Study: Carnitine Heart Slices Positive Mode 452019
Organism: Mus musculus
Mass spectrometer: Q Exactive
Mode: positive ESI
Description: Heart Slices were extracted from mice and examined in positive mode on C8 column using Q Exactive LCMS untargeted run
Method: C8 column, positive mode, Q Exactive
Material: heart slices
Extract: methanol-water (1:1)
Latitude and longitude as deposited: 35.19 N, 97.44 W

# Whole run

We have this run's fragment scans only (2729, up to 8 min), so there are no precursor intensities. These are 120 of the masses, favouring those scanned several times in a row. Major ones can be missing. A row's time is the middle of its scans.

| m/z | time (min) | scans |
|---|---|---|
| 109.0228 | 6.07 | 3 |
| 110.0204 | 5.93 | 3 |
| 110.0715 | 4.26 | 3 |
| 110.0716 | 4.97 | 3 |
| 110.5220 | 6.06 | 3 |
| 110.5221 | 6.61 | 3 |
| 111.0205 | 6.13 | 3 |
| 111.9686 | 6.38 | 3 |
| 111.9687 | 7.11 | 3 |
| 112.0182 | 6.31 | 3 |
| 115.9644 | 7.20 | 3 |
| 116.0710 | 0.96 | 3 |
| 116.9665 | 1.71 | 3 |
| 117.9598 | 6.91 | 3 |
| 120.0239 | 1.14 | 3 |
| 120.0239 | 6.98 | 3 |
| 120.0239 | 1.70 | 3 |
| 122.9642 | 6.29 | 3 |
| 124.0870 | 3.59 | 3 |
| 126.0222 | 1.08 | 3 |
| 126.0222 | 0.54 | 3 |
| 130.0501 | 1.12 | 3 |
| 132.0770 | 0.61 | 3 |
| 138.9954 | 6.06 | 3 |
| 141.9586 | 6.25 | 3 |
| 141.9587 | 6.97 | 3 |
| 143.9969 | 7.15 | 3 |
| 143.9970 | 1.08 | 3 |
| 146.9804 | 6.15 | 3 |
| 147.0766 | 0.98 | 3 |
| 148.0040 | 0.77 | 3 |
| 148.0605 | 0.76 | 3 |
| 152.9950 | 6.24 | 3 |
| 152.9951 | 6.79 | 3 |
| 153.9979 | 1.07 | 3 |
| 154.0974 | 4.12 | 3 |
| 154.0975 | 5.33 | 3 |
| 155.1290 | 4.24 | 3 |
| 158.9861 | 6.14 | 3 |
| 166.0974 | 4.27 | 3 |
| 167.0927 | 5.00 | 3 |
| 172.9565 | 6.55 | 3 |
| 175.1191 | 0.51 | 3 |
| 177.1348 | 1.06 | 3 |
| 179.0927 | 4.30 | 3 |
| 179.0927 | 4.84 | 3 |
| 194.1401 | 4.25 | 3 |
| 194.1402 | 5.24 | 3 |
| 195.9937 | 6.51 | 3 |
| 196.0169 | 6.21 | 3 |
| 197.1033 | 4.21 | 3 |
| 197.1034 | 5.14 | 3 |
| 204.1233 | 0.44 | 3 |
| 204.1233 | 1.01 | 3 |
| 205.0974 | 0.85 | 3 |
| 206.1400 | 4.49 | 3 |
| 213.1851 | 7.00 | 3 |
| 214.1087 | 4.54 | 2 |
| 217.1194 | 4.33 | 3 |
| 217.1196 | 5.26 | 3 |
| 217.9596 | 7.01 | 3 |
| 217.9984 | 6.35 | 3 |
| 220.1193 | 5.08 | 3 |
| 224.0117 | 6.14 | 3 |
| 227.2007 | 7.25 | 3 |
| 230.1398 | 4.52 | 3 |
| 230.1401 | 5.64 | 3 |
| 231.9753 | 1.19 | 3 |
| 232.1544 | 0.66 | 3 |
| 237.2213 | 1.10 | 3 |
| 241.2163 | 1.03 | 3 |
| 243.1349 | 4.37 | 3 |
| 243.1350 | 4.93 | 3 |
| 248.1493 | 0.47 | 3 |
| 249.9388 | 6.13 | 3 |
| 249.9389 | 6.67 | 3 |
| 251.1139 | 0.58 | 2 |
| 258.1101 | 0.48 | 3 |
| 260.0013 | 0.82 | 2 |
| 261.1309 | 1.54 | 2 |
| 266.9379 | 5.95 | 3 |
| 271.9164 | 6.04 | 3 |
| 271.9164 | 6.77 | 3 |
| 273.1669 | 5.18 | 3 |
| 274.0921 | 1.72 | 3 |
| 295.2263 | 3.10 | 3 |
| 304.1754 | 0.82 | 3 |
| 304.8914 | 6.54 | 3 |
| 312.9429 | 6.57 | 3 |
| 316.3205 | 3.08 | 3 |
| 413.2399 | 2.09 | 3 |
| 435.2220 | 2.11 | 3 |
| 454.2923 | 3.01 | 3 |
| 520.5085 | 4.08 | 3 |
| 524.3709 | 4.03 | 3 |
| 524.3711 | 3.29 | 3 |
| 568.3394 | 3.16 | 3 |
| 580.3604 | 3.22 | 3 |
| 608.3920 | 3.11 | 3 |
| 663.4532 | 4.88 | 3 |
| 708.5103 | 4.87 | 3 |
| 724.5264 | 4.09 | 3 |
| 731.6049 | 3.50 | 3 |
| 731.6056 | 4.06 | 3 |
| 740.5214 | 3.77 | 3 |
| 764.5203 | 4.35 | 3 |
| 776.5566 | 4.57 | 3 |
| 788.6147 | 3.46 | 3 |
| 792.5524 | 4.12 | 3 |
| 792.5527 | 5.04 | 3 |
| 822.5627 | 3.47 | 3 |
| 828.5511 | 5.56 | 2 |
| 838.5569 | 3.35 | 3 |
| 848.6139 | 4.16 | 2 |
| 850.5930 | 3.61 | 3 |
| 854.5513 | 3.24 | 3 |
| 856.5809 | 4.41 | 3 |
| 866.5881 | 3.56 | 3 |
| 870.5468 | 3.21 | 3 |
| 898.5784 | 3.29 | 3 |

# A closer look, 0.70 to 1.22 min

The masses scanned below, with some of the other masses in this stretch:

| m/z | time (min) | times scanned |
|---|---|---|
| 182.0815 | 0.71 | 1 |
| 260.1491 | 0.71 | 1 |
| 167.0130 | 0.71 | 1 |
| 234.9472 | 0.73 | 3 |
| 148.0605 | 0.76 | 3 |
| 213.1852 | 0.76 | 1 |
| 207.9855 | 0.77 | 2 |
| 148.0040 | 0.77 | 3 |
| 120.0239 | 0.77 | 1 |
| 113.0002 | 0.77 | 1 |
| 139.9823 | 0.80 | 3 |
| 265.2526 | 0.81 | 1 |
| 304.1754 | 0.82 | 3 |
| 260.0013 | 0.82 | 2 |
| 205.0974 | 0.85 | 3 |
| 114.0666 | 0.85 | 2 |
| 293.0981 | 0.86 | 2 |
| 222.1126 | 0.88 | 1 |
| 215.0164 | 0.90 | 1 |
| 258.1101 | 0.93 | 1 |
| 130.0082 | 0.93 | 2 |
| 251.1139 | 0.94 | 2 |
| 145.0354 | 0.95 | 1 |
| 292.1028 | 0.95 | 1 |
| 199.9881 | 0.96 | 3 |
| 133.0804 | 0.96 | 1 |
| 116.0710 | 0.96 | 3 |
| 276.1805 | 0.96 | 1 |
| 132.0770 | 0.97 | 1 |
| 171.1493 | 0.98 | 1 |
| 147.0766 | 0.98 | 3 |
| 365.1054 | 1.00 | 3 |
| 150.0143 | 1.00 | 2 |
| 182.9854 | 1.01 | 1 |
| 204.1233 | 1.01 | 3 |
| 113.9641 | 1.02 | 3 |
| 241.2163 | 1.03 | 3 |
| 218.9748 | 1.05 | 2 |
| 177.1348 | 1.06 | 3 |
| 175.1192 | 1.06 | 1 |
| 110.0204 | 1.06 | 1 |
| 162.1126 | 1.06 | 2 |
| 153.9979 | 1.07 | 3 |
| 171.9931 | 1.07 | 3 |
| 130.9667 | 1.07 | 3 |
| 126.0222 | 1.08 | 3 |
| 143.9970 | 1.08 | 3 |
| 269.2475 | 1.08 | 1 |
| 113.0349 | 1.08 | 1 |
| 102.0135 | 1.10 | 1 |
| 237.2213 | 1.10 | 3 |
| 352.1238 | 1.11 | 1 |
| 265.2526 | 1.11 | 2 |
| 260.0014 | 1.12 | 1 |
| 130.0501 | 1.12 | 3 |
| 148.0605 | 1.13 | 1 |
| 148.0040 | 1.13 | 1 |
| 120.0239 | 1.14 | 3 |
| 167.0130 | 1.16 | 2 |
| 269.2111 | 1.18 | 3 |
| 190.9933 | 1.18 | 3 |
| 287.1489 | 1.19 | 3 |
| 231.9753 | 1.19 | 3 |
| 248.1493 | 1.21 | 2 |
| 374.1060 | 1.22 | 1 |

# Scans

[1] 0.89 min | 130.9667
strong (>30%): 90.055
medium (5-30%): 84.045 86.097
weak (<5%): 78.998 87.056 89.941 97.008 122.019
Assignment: Reads as iron adduct ion (FeC2H5NO2+). A better scan would help confirm this. (p = 0.95)

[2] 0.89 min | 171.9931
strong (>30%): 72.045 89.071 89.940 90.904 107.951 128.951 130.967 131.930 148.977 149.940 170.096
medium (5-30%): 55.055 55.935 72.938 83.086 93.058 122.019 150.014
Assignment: Likely inorganic or metal-containing ion. A better scan would help confirm this. (p = 0.78)

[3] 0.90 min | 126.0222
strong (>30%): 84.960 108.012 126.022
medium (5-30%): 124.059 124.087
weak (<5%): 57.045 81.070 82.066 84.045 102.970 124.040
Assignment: Composition C2H8NO3S+; not identified further.

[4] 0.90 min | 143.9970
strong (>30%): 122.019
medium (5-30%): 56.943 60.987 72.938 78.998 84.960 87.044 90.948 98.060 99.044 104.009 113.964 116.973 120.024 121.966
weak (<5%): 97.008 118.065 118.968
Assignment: Likely inorganic or metal-containing ion. A better scan would help confirm this. (p = 0.78)

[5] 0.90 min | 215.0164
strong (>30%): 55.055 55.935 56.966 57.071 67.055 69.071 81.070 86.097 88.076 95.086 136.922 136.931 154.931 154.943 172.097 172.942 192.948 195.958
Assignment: No annotation.

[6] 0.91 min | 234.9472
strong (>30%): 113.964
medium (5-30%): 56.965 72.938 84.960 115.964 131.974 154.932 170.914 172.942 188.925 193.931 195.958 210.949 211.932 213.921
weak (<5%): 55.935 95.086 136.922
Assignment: Likely inorganic or metal-containing ion. (p = 0.80)

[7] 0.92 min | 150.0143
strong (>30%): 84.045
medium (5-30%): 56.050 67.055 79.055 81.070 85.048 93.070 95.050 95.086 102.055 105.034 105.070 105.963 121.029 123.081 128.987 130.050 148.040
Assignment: No confident match or formula.

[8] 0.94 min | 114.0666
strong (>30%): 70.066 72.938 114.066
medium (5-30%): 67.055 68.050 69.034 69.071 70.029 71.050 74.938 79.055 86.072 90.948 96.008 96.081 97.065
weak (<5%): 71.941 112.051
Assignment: Tentative composition C4H8N3O+. A better scan would help confirm this.

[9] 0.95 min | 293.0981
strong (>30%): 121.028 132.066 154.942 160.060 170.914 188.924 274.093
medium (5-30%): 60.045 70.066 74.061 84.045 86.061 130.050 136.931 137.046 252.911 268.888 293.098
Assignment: [M+H]+ of C10H16N2O8; best candidate, uncertain: EDTA, O=C(O)CN(CCN(CC(=O)O)CC(=O)O)CC(=O)O. (p = 0.57).
Chance of each structure for C10H16N2O8 [M+H]+: EDTA, O=C(O)CN(CCN(CC(=O)O)CC(=O)O)CC(=O)O, p=0.57; O=COCN(CCN(COC=O)CC(=O)O)CC(=O)O, p=0.05; O=CC(O)N(CCN(CC(=O)O)CC(=O)O)CC(=O)O, p=0.04; CC(=O)ON(CCN(CC(=O)O)CC(=O)O)CC(=O)O, p=0.04; something else, p=0.30
Peaks: 60.045: C2H6NO+; 70.066: C4H8N+; 74.061: C3H8NO+; 84.045: C4H6NO+; 86.061: C4H8NO+; 121.028: C7H5O2+; 130.050: C5H8NO3+; 132.066: C5H10NO3+; 137.046: C4H9O5+; 160.060: C6H10NO4+; 293.098: C10H17N2O8+ (precursor)

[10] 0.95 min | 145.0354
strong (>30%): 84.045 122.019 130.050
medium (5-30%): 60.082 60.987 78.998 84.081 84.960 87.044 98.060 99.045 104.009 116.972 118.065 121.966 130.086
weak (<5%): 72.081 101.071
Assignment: Small ions: 87.044 C4H7O2+.

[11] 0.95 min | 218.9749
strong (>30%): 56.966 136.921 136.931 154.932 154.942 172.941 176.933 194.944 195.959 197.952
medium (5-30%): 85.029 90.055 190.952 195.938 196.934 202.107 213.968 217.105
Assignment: Likely inorganic or metal-containing ion. (p = 0.80)

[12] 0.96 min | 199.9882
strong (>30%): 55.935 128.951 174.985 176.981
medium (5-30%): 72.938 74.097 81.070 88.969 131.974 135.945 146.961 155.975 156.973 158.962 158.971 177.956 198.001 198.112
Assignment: Likely inorganic or metal-containing ion. (p = 0.80)

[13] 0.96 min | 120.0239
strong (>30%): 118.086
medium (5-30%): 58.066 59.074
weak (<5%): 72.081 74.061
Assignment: Unassigned.

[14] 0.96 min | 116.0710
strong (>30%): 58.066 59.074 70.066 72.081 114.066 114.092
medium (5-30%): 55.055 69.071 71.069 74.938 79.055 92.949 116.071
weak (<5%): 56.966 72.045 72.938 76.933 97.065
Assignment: [M+H]+ of C5H9NO2; best candidate, uncertain: Proline, O=C(O)C1CCCN1. (p = 0.51).
Chance of each structure for C5H9NO2 [M+H]+: Proline, O=C(O)C1CCCN1, p=0.51; Allylglycine, C=CCC(N)C(=O)O, p=0.07; something else, p=0.42
Peaks: 55.055: C4H7+; 58.066: C3H8N+; 70.066: C4H8N+; 72.045: C3H6NO+; 72.081: C4H10N+; 116.071: C5H10NO2+ (precursor)

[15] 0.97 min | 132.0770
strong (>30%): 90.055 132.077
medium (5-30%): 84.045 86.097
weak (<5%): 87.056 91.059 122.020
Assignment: [M+H]+ of C4H9N3O2, probably Creatine, CN(CC(=O)O)C(=N)N. (p = 0.87). Class: Carboxylic acids and derivatives.
Chance of each structure for C4H9N3O2 [M+H]+: Creatine, CN(CC(=O)O)C(=N)N, p=0.87; something else, p=0.13
Peaks: 87.056: C3H7N2O+; 90.055: C3H8NO2+; 132.077: C4H10N3O2+ (precursor)

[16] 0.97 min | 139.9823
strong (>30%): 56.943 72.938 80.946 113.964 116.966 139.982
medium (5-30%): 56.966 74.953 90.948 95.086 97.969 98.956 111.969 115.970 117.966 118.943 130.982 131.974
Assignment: Likely inorganic or metal-containing ion. (p = 0.80)

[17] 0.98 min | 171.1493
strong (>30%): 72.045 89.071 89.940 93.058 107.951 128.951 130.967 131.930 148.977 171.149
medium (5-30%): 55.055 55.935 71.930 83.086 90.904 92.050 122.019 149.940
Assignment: Tentative composition C9H19N2O+. A better scan would help confirm this. Some main peaks are unassigned, so the spectrum may be mixed.

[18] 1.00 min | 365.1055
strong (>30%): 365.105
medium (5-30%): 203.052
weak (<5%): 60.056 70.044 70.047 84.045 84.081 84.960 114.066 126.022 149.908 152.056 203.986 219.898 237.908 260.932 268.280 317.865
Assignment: Composition C12H22NaO11+; not identified further. A better scan would help confirm this.

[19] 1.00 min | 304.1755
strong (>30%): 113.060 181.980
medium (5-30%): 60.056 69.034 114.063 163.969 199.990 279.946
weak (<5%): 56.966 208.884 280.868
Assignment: [M+NH4]+ of C14H22O6; best candidate, uncertain: C=C(C)C(=O)OCCOCCOCCOC(=O)C(=C)C. (p = 0.70).
Chance of each structure for C14H22O6 [M+NH4]+: C=C(C)C(=O)OCCOCCOCCOC(=O)C(=C)C, p=0.70; something else, p=0.30
Peaks: 69.034: C4H5O+; 113.060: C6H9O2+

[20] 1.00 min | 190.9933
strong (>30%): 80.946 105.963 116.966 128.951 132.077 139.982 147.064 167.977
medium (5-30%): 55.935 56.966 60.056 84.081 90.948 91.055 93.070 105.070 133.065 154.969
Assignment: Likely inorganic or metal-containing ion. A better scan would help confirm this. (p = 0.78)

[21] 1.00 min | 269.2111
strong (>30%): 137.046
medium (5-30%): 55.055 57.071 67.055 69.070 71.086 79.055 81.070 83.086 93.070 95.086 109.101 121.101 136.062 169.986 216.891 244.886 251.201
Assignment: Composition C16H29O3+; not identified further. Some main peaks are unassigned, so the spectrum may be mixed.

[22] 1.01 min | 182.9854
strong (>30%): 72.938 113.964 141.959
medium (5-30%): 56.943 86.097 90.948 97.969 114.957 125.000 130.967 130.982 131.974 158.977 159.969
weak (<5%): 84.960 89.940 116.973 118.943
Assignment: Likely inorganic or metal-containing ion. (p = 0.80)

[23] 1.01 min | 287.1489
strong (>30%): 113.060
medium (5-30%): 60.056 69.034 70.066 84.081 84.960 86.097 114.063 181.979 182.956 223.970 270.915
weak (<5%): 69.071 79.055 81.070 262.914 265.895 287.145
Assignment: [M+H]+ of C14H22O6; best candidate, uncertain: C=C(C)C(=O)OCCOCCOCCOC(=O)C(=C)C. (p = 0.62).
Chance of each structure for C14H22O6 [M+H]+: C=C(C)C(=O)OCCOCCOCCOC(=O)C(=C)C, p=0.62; something else, p=0.38
Peaks: 69.034: C4H5O+; 81.070: C6H9+; 113.060: C6H9O2+

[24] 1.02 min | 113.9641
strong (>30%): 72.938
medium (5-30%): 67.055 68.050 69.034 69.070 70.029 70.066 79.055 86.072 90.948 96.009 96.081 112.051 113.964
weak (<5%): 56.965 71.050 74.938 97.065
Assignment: Unassigned.

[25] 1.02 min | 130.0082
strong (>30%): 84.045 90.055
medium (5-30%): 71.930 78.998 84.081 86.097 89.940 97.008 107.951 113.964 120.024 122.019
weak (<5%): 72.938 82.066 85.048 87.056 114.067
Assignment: Unassigned.

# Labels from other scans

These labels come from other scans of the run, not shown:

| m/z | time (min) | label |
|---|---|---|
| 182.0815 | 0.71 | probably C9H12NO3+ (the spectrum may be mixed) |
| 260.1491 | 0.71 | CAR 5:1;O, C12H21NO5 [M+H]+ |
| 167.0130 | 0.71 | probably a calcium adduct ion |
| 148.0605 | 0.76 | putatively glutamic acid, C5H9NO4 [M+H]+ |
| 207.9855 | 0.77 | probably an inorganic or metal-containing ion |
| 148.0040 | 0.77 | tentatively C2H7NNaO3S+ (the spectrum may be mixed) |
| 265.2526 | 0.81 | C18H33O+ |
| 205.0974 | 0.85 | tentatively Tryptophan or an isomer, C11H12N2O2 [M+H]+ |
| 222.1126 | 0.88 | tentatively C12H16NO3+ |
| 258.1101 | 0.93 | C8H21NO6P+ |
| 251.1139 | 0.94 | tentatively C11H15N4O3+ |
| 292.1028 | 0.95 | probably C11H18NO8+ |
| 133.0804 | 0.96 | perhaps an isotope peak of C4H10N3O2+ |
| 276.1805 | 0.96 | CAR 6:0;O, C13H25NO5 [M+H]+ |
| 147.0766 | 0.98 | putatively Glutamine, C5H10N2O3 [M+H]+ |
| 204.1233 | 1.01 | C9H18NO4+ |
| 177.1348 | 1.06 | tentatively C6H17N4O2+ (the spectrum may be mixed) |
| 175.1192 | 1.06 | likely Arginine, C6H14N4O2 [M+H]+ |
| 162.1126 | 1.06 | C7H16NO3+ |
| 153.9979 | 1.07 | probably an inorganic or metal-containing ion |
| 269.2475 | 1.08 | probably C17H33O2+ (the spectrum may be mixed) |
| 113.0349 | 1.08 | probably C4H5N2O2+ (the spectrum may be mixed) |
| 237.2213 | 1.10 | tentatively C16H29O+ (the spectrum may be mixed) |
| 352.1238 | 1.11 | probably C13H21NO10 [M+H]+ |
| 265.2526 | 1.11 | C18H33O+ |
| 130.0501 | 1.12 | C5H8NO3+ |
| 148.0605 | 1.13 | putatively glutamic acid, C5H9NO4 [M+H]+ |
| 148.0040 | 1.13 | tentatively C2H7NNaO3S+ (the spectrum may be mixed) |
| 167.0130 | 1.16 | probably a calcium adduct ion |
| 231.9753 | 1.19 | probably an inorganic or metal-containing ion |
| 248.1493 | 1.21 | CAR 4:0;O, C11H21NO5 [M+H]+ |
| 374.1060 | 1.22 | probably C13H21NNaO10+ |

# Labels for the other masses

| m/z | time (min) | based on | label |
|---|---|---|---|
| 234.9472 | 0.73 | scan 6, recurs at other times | probably an inorganic or metal-containing ion (perhaps background, or a peak's tail) |
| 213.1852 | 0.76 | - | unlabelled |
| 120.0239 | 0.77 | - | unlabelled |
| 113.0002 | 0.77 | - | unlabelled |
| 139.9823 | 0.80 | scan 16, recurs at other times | probably an inorganic or metal-containing ion (perhaps background, or a peak's tail) |
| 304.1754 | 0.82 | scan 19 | tentatively C=C(C)C(=O)OCCOCCOCCOC(=O)C(=C)C, C14H22O6 [M+NH4]+, usually a lab contaminant |
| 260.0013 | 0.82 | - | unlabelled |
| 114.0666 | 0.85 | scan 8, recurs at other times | tentatively C4H8N3O+ (perhaps background, or a peak's tail) |
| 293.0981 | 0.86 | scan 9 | tentatively EDTA, C10H16N2O8 [M+H]+, usually a lab contaminant |
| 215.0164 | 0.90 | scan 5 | unlabelled |
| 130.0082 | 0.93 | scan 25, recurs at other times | unlabelled (perhaps background, or a peak's tail) |
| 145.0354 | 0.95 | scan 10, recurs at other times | unlabelled (perhaps background, or a peak's tail) |
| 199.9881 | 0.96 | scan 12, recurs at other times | probably an inorganic or metal-containing ion (perhaps background, or a peak's tail) |
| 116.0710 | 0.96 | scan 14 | tentatively Proline, C5H9NO2 [M+H]+ |
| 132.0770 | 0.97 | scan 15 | likely Creatine, C4H9N3O2 [M+H]+ |
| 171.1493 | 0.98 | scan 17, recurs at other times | tentatively C9H19N2O+ (the spectrum may be mixed) (perhaps background, or a peak's tail) |
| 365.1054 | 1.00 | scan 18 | probably C12H22NaO11+ |
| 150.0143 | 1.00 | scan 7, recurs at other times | unlabelled (perhaps background, or a peak's tail) |
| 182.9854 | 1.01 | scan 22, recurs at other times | probably an inorganic or metal-containing ion (perhaps background, or a peak's tail) |
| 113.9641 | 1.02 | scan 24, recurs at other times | unlabelled (perhaps background, or a peak's tail) |
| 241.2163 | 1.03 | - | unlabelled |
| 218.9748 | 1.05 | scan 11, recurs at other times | probably an inorganic or metal-containing ion (perhaps background, or a peak's tail) |
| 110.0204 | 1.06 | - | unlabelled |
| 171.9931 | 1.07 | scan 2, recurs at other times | probably an inorganic or metal-containing ion (perhaps background, or a peak's tail) |
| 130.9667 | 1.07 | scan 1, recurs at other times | probably an iron adduct ion (perhaps background, or a peak's tail) |
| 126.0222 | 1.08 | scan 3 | probably C2H8NO3S+ |
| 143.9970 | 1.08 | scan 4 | probably an inorganic or metal-containing ion |
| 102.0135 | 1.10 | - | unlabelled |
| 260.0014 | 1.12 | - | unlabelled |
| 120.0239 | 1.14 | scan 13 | unlabelled |
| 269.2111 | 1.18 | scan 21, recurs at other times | probably C16H29O3+ (the spectrum may be mixed) (perhaps background, or a peak's tail) |
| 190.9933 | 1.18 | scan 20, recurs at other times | probably an inorganic or metal-containing ion (perhaps background, or a peak's tail) |
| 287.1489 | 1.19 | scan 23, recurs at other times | tentatively C=C(C)C(=O)OCCOCCOCCOC(=O)C(=C)C, C14H22O6 [M+H]+, usually a lab contaminant (perhaps background, or a peak's tail) |